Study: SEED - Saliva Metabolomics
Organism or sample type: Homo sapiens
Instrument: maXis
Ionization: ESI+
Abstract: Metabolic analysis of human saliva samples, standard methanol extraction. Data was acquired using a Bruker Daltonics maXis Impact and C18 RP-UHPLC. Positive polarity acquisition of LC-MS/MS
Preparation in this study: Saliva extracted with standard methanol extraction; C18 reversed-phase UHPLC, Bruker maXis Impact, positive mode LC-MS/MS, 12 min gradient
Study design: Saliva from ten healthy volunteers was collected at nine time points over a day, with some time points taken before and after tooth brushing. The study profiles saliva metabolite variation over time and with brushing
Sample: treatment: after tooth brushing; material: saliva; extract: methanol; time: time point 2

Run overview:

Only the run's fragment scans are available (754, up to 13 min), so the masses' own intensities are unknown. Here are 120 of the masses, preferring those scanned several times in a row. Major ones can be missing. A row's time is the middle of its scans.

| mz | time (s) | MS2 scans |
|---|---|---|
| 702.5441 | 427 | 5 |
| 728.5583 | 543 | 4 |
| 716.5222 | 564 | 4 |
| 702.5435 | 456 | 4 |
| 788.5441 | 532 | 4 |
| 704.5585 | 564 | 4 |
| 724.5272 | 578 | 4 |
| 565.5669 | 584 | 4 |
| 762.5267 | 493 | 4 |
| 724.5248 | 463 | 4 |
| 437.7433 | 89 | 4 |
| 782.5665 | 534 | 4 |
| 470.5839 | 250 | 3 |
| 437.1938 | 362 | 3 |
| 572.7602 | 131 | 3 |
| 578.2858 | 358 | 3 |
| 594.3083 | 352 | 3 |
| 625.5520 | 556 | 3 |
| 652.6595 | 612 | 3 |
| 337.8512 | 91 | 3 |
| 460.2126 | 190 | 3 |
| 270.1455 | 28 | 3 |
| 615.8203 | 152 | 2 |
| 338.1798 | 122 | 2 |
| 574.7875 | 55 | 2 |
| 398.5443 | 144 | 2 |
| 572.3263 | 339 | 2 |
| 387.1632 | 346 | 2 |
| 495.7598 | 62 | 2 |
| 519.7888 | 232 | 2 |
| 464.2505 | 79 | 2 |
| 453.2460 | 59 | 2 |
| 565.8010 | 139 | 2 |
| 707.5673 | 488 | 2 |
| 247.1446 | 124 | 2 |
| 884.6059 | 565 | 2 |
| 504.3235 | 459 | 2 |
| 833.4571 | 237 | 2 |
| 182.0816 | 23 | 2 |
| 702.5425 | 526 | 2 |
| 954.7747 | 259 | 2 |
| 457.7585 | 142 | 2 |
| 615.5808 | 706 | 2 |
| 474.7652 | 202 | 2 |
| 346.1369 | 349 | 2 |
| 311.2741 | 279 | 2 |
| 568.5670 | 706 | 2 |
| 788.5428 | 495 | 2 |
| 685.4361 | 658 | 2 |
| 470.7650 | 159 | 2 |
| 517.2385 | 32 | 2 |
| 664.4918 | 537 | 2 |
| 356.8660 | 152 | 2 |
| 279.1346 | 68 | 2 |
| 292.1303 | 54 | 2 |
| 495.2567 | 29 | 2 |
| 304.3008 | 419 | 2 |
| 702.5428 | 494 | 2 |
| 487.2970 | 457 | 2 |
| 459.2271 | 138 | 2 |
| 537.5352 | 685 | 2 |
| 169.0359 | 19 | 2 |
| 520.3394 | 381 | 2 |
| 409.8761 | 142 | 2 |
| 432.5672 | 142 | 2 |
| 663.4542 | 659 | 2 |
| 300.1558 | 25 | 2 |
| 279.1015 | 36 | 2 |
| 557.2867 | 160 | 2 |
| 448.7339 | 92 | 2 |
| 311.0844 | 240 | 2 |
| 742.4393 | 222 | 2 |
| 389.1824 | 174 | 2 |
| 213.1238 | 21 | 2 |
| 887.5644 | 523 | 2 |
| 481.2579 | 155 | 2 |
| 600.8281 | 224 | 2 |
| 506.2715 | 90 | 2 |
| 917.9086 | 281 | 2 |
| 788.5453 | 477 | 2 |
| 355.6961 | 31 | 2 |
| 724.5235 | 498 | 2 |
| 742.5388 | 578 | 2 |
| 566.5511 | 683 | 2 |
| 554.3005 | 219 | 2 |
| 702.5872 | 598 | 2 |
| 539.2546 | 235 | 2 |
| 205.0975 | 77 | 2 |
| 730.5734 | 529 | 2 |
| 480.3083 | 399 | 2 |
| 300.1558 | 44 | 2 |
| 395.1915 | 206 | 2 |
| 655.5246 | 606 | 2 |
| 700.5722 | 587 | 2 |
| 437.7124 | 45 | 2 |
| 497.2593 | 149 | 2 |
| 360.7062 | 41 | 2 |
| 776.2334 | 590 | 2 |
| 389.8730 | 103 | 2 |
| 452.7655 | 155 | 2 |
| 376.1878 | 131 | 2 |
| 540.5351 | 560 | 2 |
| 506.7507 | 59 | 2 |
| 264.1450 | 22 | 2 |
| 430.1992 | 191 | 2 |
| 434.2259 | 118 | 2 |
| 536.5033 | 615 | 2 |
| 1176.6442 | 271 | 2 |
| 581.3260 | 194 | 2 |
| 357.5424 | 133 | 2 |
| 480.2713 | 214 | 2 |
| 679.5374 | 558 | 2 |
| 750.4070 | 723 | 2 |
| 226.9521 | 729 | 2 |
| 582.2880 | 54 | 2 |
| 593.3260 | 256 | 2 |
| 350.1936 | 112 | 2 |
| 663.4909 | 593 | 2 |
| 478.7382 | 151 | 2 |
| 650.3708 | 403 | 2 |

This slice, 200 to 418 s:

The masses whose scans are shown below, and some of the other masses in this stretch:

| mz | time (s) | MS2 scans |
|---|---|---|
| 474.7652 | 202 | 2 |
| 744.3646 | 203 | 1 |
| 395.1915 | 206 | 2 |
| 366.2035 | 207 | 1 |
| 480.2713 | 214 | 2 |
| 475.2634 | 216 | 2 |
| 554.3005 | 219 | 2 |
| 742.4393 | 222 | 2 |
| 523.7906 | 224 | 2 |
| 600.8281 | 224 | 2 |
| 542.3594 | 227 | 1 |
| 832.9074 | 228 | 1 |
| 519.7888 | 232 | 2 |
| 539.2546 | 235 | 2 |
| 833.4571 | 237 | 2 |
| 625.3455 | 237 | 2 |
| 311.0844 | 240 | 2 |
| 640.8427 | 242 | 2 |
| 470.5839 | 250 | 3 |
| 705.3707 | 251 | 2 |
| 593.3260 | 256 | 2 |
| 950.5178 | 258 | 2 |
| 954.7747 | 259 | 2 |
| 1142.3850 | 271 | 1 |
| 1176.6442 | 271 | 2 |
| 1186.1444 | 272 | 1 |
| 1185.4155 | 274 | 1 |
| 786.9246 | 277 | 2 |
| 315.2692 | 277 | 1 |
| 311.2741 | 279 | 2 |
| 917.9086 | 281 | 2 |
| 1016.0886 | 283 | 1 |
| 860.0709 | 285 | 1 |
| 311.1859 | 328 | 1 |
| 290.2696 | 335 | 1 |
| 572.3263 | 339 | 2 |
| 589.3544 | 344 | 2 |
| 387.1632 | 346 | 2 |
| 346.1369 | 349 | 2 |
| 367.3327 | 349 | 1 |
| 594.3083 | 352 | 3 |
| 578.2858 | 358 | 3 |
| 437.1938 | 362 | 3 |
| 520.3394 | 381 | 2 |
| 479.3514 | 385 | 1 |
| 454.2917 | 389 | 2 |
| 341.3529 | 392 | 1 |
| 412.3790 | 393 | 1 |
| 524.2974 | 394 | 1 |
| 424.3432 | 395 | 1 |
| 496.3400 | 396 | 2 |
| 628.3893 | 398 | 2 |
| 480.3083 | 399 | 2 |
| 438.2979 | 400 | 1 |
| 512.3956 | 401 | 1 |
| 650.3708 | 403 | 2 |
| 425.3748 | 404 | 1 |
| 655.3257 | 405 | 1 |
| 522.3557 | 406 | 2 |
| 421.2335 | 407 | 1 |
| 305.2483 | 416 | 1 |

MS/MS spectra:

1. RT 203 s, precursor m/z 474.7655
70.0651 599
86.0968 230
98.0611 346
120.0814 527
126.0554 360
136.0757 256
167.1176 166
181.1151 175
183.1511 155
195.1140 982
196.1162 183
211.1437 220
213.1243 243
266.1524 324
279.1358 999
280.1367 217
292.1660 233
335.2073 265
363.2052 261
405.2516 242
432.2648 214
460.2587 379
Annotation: Fragments with one fitting formula: 126.0554 C6H8NO2+, 120.0814 C8H10N+, 98.0611 C5H8NO+, 86.0968 C5H12N+, 70.0651 C4H8N+. Often a marker: 120.0814 (phenylalanine immonium), 86.0968 (leucine or isoleucine immonium), 70.0651 (proline immonium); isomers are possible.

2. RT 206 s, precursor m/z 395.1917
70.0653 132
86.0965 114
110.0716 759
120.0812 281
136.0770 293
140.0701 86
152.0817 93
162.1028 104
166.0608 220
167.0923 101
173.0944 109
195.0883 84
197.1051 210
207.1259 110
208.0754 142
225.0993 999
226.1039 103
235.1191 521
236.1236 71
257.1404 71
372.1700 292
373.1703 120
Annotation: Fragments with one fitting formula: 120.0812 C8H10N+, 86.0965 C5H12N+, 70.0653 C4H8N+. Often a marker: 120.0812 (phenylalanine immonium); isomers are possible.

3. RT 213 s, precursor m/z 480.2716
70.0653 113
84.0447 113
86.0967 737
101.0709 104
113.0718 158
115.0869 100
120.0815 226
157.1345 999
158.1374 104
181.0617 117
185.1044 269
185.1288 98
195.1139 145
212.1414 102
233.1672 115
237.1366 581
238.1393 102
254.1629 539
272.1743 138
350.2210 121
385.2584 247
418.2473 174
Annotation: Fragments with one fitting formula: 157.1345 C8H17N2O+, 120.0815 C8H10N+, 115.0869 C5H11N2O+, 113.0718 C5H9N2O+, 101.0709 C4H9N2O+, 86.0967 C5H12N+, 84.0447 C4H6NO+, 70.0653 C4H8N+. Often a marker: 120.0815 (phenylalanine immonium), 86.0967 (leucine or isoleucine immonium); isomers are possible.

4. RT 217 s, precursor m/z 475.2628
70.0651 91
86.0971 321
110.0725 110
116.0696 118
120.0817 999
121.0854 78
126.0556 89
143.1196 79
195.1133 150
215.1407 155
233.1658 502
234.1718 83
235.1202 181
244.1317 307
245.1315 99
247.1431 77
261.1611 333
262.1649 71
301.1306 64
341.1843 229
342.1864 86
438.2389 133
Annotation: Fragments with one fitting formula: 126.0556 C6H8NO2+, 120.0817 C8H10N+, 116.0696 C5H10NO2+, 86.0971 C5H12N+, 70.0651 C4H8N+. Often a marker: 120.0817 (phenylalanine immonium), 86.0971 (leucine or isoleucine immonium); isomers are possible. Ranked ion formulas (unconfirmed): C26H39N2O4S+, score 0.18.

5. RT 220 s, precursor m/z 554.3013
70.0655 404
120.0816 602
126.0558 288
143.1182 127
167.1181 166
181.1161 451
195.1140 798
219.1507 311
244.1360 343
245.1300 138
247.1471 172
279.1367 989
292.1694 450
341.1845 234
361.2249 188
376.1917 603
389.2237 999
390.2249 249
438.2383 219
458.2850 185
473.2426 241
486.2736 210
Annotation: Fragments with one fitting formula: 126.0558 C6H8NO2+, 120.0816 C8H10N+, 70.0655 C4H8N+. Often a marker: 120.0816 (phenylalanine immonium), 70.0655 (proline immonium); isomers are possible.

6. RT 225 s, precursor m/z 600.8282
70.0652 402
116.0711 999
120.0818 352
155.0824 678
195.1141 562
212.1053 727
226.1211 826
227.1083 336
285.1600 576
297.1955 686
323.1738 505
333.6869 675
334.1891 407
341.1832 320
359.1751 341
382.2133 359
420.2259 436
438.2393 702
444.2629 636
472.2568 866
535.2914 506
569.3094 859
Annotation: Fragments with one fitting formula: 120.0818 C8H10N+, 116.0711 C5H10NO2+, 70.0652 C4H8N+. Often a marker: 120.0818 (phenylalanine immonium), 70.0652 (proline immonium); isomers are possible.

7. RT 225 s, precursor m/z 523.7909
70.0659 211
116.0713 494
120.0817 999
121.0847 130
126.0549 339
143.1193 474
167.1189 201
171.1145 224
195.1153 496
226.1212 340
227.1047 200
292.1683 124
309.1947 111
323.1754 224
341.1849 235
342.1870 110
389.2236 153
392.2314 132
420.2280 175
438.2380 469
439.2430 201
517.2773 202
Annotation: Fragments with one fitting formula: 167.1189 C9H15N2O+, 120.0817 C8H10N+, 116.0713 C5H10NO2+, 70.0659 C4H8N+. Often a marker: 120.0817 (phenylalanine immonium), 70.0659 (proline immonium); isomers are possible.

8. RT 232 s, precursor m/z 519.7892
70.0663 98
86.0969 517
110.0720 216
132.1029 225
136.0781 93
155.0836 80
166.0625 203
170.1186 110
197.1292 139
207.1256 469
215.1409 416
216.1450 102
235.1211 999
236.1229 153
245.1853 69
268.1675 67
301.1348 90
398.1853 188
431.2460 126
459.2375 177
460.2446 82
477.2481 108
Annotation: Fragments with one fitting formula: 170.1186 C9H16NO2+, 132.1029 C6H14NO2+, 86.0969 C5H12N+. Often a marker: 86.0969 (leucine or isoleucine immonium); isomers are possible.

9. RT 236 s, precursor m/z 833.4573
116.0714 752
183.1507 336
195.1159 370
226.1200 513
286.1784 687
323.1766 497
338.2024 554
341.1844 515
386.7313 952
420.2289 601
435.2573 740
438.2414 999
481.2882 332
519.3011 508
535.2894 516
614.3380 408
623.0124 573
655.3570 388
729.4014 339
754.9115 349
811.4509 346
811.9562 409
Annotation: Fragments with one fitting formula: 116.0714 C5H10NO2+.

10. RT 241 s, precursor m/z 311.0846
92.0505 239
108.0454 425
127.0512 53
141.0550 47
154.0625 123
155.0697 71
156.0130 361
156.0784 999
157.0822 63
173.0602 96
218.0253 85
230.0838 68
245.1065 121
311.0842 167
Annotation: Fragments with one fitting formula: 108.0454 C6H6NO+, 92.0505 C6H6N+.

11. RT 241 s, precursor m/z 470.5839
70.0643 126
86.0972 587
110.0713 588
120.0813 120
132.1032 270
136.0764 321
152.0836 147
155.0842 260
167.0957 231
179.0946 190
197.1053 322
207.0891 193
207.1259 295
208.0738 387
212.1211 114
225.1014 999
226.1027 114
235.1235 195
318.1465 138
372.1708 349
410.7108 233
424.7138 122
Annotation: Fragments with one fitting formula: 136.0764 C8H10NO+, 120.0813 C8H10N+, 86.0972 C5H12N+, 70.0643 C4H8N+. Often a marker: 136.0764 (tyrosine immonium), 86.0972 (leucine or isoleucine immonium); isomers are possible.

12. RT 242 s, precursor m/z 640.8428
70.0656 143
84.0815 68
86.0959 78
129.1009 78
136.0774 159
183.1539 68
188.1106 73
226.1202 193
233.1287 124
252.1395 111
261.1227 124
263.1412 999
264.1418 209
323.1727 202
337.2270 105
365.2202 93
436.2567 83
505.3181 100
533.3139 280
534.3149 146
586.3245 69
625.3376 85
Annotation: Fragments with one fitting formula: 86.0959 C5H12N+, 84.0815 C5H10N+, 70.0656 C4H8N+.

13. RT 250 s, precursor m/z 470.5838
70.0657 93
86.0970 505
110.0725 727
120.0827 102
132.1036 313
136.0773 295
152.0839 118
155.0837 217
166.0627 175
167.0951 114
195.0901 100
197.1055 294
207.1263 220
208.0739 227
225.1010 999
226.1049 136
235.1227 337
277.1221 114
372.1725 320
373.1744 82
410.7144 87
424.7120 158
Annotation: Fragments with one fitting formula: 86.0970 C5H12N+, 70.0657 C4H8N+. Often a marker: 86.0970 (leucine or isoleucine immonium); isomers are possible.

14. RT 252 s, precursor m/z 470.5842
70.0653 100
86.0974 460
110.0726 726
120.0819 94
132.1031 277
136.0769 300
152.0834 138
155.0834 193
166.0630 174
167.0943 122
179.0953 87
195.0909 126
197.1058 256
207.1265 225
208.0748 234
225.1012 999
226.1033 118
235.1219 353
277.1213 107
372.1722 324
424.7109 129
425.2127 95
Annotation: Fragments with one fitting formula: 86.0974 C5H12N+, 70.0653 C4H8N+. Often a marker: 86.0974 (leucine or isoleucine immonium); isomers are possible.

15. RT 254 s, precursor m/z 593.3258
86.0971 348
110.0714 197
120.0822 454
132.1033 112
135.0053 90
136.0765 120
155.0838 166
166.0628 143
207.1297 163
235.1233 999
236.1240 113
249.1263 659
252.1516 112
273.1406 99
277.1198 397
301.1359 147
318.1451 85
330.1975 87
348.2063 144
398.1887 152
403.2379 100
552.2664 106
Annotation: Fragments with one fitting formula: 136.0765 C8H10NO+, 86.0971 C5H12N+. Often a marker: 86.0971 (leucine or isoleucine immonium); isomers are possible.

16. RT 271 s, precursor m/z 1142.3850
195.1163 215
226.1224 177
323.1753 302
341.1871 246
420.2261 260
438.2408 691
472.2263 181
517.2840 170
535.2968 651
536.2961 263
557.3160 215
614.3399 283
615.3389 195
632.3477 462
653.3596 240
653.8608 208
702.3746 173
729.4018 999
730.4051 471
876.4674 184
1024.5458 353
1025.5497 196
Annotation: No confident match or formula.

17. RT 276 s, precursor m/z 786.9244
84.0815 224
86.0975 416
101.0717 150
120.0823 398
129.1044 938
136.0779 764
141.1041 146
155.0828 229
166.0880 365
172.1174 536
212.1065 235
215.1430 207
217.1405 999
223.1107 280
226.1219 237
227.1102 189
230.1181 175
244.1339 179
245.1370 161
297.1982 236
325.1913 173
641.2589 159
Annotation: Fragments with one fitting formula: 101.0717 C4H9N2O+, 86.0975 C5H12N+, 84.0815 C5H10N+. Often a marker: 86.0975 (leucine or isoleucine immonium), 84.0815 (lysine or pipecolate immonium); isomers are possible.

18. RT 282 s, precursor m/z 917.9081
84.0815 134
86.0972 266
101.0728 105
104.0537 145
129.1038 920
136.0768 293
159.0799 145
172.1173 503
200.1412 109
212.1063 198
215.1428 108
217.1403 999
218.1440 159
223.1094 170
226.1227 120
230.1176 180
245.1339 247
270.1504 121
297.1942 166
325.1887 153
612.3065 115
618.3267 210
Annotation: Fragments with one fitting formula: 136.0768 C8H10NO+, 86.0972 C5H12N+, 84.0815 C5H10N+. Often a marker: 136.0768 (tyrosine immonium), 86.0972 (leucine or isoleucine immonium); isomers are possible.

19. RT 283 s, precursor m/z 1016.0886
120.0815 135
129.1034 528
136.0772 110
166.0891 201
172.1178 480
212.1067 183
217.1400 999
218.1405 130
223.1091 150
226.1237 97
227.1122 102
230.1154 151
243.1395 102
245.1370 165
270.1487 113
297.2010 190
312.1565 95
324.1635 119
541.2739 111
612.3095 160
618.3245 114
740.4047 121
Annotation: Fragments with one fitting formula: 120.0815 C8H10N+.

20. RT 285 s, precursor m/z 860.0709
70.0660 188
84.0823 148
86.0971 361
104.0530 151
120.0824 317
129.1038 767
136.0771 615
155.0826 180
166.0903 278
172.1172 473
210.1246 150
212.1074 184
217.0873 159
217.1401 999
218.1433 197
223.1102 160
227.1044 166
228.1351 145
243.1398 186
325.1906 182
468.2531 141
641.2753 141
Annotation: Fragments with one fitting formula: 86.0971 C5H12N+, 70.0660 C4H8N+. Often a marker: 86.0971 (leucine or isoleucine immonium), 70.0660 (proline immonium); isomers are possible.

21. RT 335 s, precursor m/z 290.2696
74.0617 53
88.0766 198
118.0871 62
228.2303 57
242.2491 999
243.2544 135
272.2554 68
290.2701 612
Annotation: Best ion formula, uncertain: C16H36NO3+. (p = 0.50).
Chance of each structure for C16H36NO3 [M]+:
  dodecyl-hydroxy-bis(2-hydroxyethyl)azanium, CCCCCCCCCCCC[N+](O)(CCO)CCO, p=0.43
  none of these, p=0.57
Peak formulas, by exact mass:
  88.0766 = C4H10NO+
  118.0871 = C5H12NO2+
  242.2491 = C15H32NO+ loss of CH4O2
  290.2701 = precursor

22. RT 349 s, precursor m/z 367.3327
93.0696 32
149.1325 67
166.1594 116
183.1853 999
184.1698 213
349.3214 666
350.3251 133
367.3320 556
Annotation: Likely 1,13-diazacyclotetracosane-2,14-dione, O=C1CCCCCCCCCCNC(=O)CCCCCCCCCCN1 (C22H42N2O2, [M+H]+). (p = 0.76).
Chance of each structure for C22H42N2O2 [M+H]+:
  1,13-diazacyclotetracosane-2,14-dione, O=C1CCCCCCCCCCNC(=O)CCCCCCCCCCN1, p=0.76
  none of these, p=0.24
Peak formulas, by exact mass:
  149.1325 = C11H17+
  166.1594 = C11H20N+
  183.1853 = C11H23N2+
  184.1698 = C11H22NO+
  349.3214 = C22H41N2O+ loss of H2O
  367.3320 = precursor

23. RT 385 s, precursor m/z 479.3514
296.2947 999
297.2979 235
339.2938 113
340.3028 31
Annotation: Likely CCCCCCCCCCCCCCCC(=O)NCCC[N+](C)(C)CC(O)CS(=O)(=O)[O-] or a close isomer (C24H50N2O5S, [M+H]+). (p = 0.73).
Peak formulas, by exact mass:
  296.2947 = C19H38NO+

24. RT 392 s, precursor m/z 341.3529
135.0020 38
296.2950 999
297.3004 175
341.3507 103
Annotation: Ion C21H45N2O+, likely [M+H]+ of C21H44N2O; structure open. (p = 0.70).
Chance of each structure for C21H44N2O [M+H]+:
  N-[3-(dimethylamino)propyl]hexadecanamide, CCCCCCCCCCCCCCCC(=O)NCCCN(C)C, p=0.36
  N-[2-(dimethylamino)ethyl]heptadecanamide, CCCCCCCCCCCCCCCCC(=O)NCCN(C)C, p=0.19
  N-[2-(dimethylamino)ethyl]-N-methylhexadecanamide, CCCCCCCCCCCCCCCC(=O)N(C)CCN(C)C, p=0.09
  none of these, p=0.36
Peak formulas, by exact mass:
  296.2950 = C19H38NO+ loss of C2H7N
  341.3507 = precursor

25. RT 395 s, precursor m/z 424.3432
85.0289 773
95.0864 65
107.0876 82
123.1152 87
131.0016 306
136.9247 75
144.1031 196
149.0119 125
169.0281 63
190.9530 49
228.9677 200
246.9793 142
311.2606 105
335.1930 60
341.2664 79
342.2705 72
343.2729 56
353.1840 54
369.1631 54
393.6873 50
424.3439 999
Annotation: Composition C25H46NO4+; not identified further.

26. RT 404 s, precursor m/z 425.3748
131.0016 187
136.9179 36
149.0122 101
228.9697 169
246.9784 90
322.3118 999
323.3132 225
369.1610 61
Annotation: Ranked ion formulas (unconfirmed): C25H49N2O3+, score 0.30.

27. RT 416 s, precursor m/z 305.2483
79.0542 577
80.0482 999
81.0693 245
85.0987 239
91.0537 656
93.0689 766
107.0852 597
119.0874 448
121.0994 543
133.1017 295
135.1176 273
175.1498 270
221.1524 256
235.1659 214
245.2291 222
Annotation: Composition C20H33O2+; not identified further. (p = 1.00).
Peak formulas, by exact mass:
  79.0542 = C6H7+
  81.0693 = C6H9+
  91.0537 = C7H7+
  93.0689 = C7H9+
  107.0852 = C8H11+
  133.1017 = C10H13+
  135.1176 = C10H15+
  221.1524 = C14H21O2+ loss of C6H12

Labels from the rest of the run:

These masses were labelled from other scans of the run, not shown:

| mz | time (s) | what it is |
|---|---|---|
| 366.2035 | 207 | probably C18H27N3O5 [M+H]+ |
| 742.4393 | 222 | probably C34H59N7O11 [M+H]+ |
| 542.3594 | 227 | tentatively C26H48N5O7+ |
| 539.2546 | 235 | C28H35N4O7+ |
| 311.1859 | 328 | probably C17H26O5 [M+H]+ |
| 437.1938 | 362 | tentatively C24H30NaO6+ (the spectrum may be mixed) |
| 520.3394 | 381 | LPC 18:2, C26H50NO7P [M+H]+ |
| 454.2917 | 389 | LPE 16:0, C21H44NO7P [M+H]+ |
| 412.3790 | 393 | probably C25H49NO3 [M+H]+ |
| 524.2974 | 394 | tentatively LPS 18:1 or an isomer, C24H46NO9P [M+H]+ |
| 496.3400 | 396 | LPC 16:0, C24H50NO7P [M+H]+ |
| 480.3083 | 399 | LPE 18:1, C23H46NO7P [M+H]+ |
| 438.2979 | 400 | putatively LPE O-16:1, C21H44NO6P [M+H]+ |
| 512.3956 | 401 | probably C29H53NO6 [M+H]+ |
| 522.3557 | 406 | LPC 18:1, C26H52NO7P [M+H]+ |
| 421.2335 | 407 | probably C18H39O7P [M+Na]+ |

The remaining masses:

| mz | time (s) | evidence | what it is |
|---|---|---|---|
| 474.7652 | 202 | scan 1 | unknown |
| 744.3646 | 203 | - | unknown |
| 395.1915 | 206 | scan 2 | unknown |
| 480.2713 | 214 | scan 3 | unknown |
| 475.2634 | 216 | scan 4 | unknown |
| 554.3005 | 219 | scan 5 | unknown |
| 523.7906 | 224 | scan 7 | unknown |
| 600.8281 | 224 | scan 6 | unknown |
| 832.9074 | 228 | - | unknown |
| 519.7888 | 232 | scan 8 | unknown |
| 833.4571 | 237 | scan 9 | unknown |
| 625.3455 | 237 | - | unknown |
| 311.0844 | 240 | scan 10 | unknown |
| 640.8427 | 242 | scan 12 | unknown |
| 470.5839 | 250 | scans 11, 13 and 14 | unknown |
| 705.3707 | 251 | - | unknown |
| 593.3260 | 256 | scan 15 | unknown |
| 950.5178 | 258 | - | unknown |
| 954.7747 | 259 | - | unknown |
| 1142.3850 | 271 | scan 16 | unknown |
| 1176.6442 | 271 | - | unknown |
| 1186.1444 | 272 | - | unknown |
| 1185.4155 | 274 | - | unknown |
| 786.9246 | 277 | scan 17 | unknown |
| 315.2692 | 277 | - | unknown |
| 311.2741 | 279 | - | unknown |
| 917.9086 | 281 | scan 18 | unknown |
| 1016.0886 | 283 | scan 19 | unknown |
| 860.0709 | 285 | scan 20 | unknown |
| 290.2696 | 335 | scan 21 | tentatively C16H36NO3+ |
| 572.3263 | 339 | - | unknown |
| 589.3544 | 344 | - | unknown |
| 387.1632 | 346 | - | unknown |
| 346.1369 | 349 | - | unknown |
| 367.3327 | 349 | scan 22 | likely 1,13-diazacyclotetracosane-2,14-dione, C22H42N2O2 [M+H]+, usually a lab contaminant |
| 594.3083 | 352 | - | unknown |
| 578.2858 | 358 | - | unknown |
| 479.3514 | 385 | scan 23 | likely CCCCCCCCCCCCCCCC(=O)NCCC[N+](C)(C)CC(O)CS(=O)(=O)[O-] or an isomer, C24H50N2O5S [M+H]+, usually a lab contaminant |
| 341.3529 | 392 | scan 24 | probably C21H44N2O [M+H]+ |
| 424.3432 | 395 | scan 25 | probably C25H46NO4+ |
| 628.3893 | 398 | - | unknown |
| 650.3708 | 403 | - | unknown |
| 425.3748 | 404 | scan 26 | unknown |
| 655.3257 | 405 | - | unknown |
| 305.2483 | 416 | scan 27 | C20H33O2+ |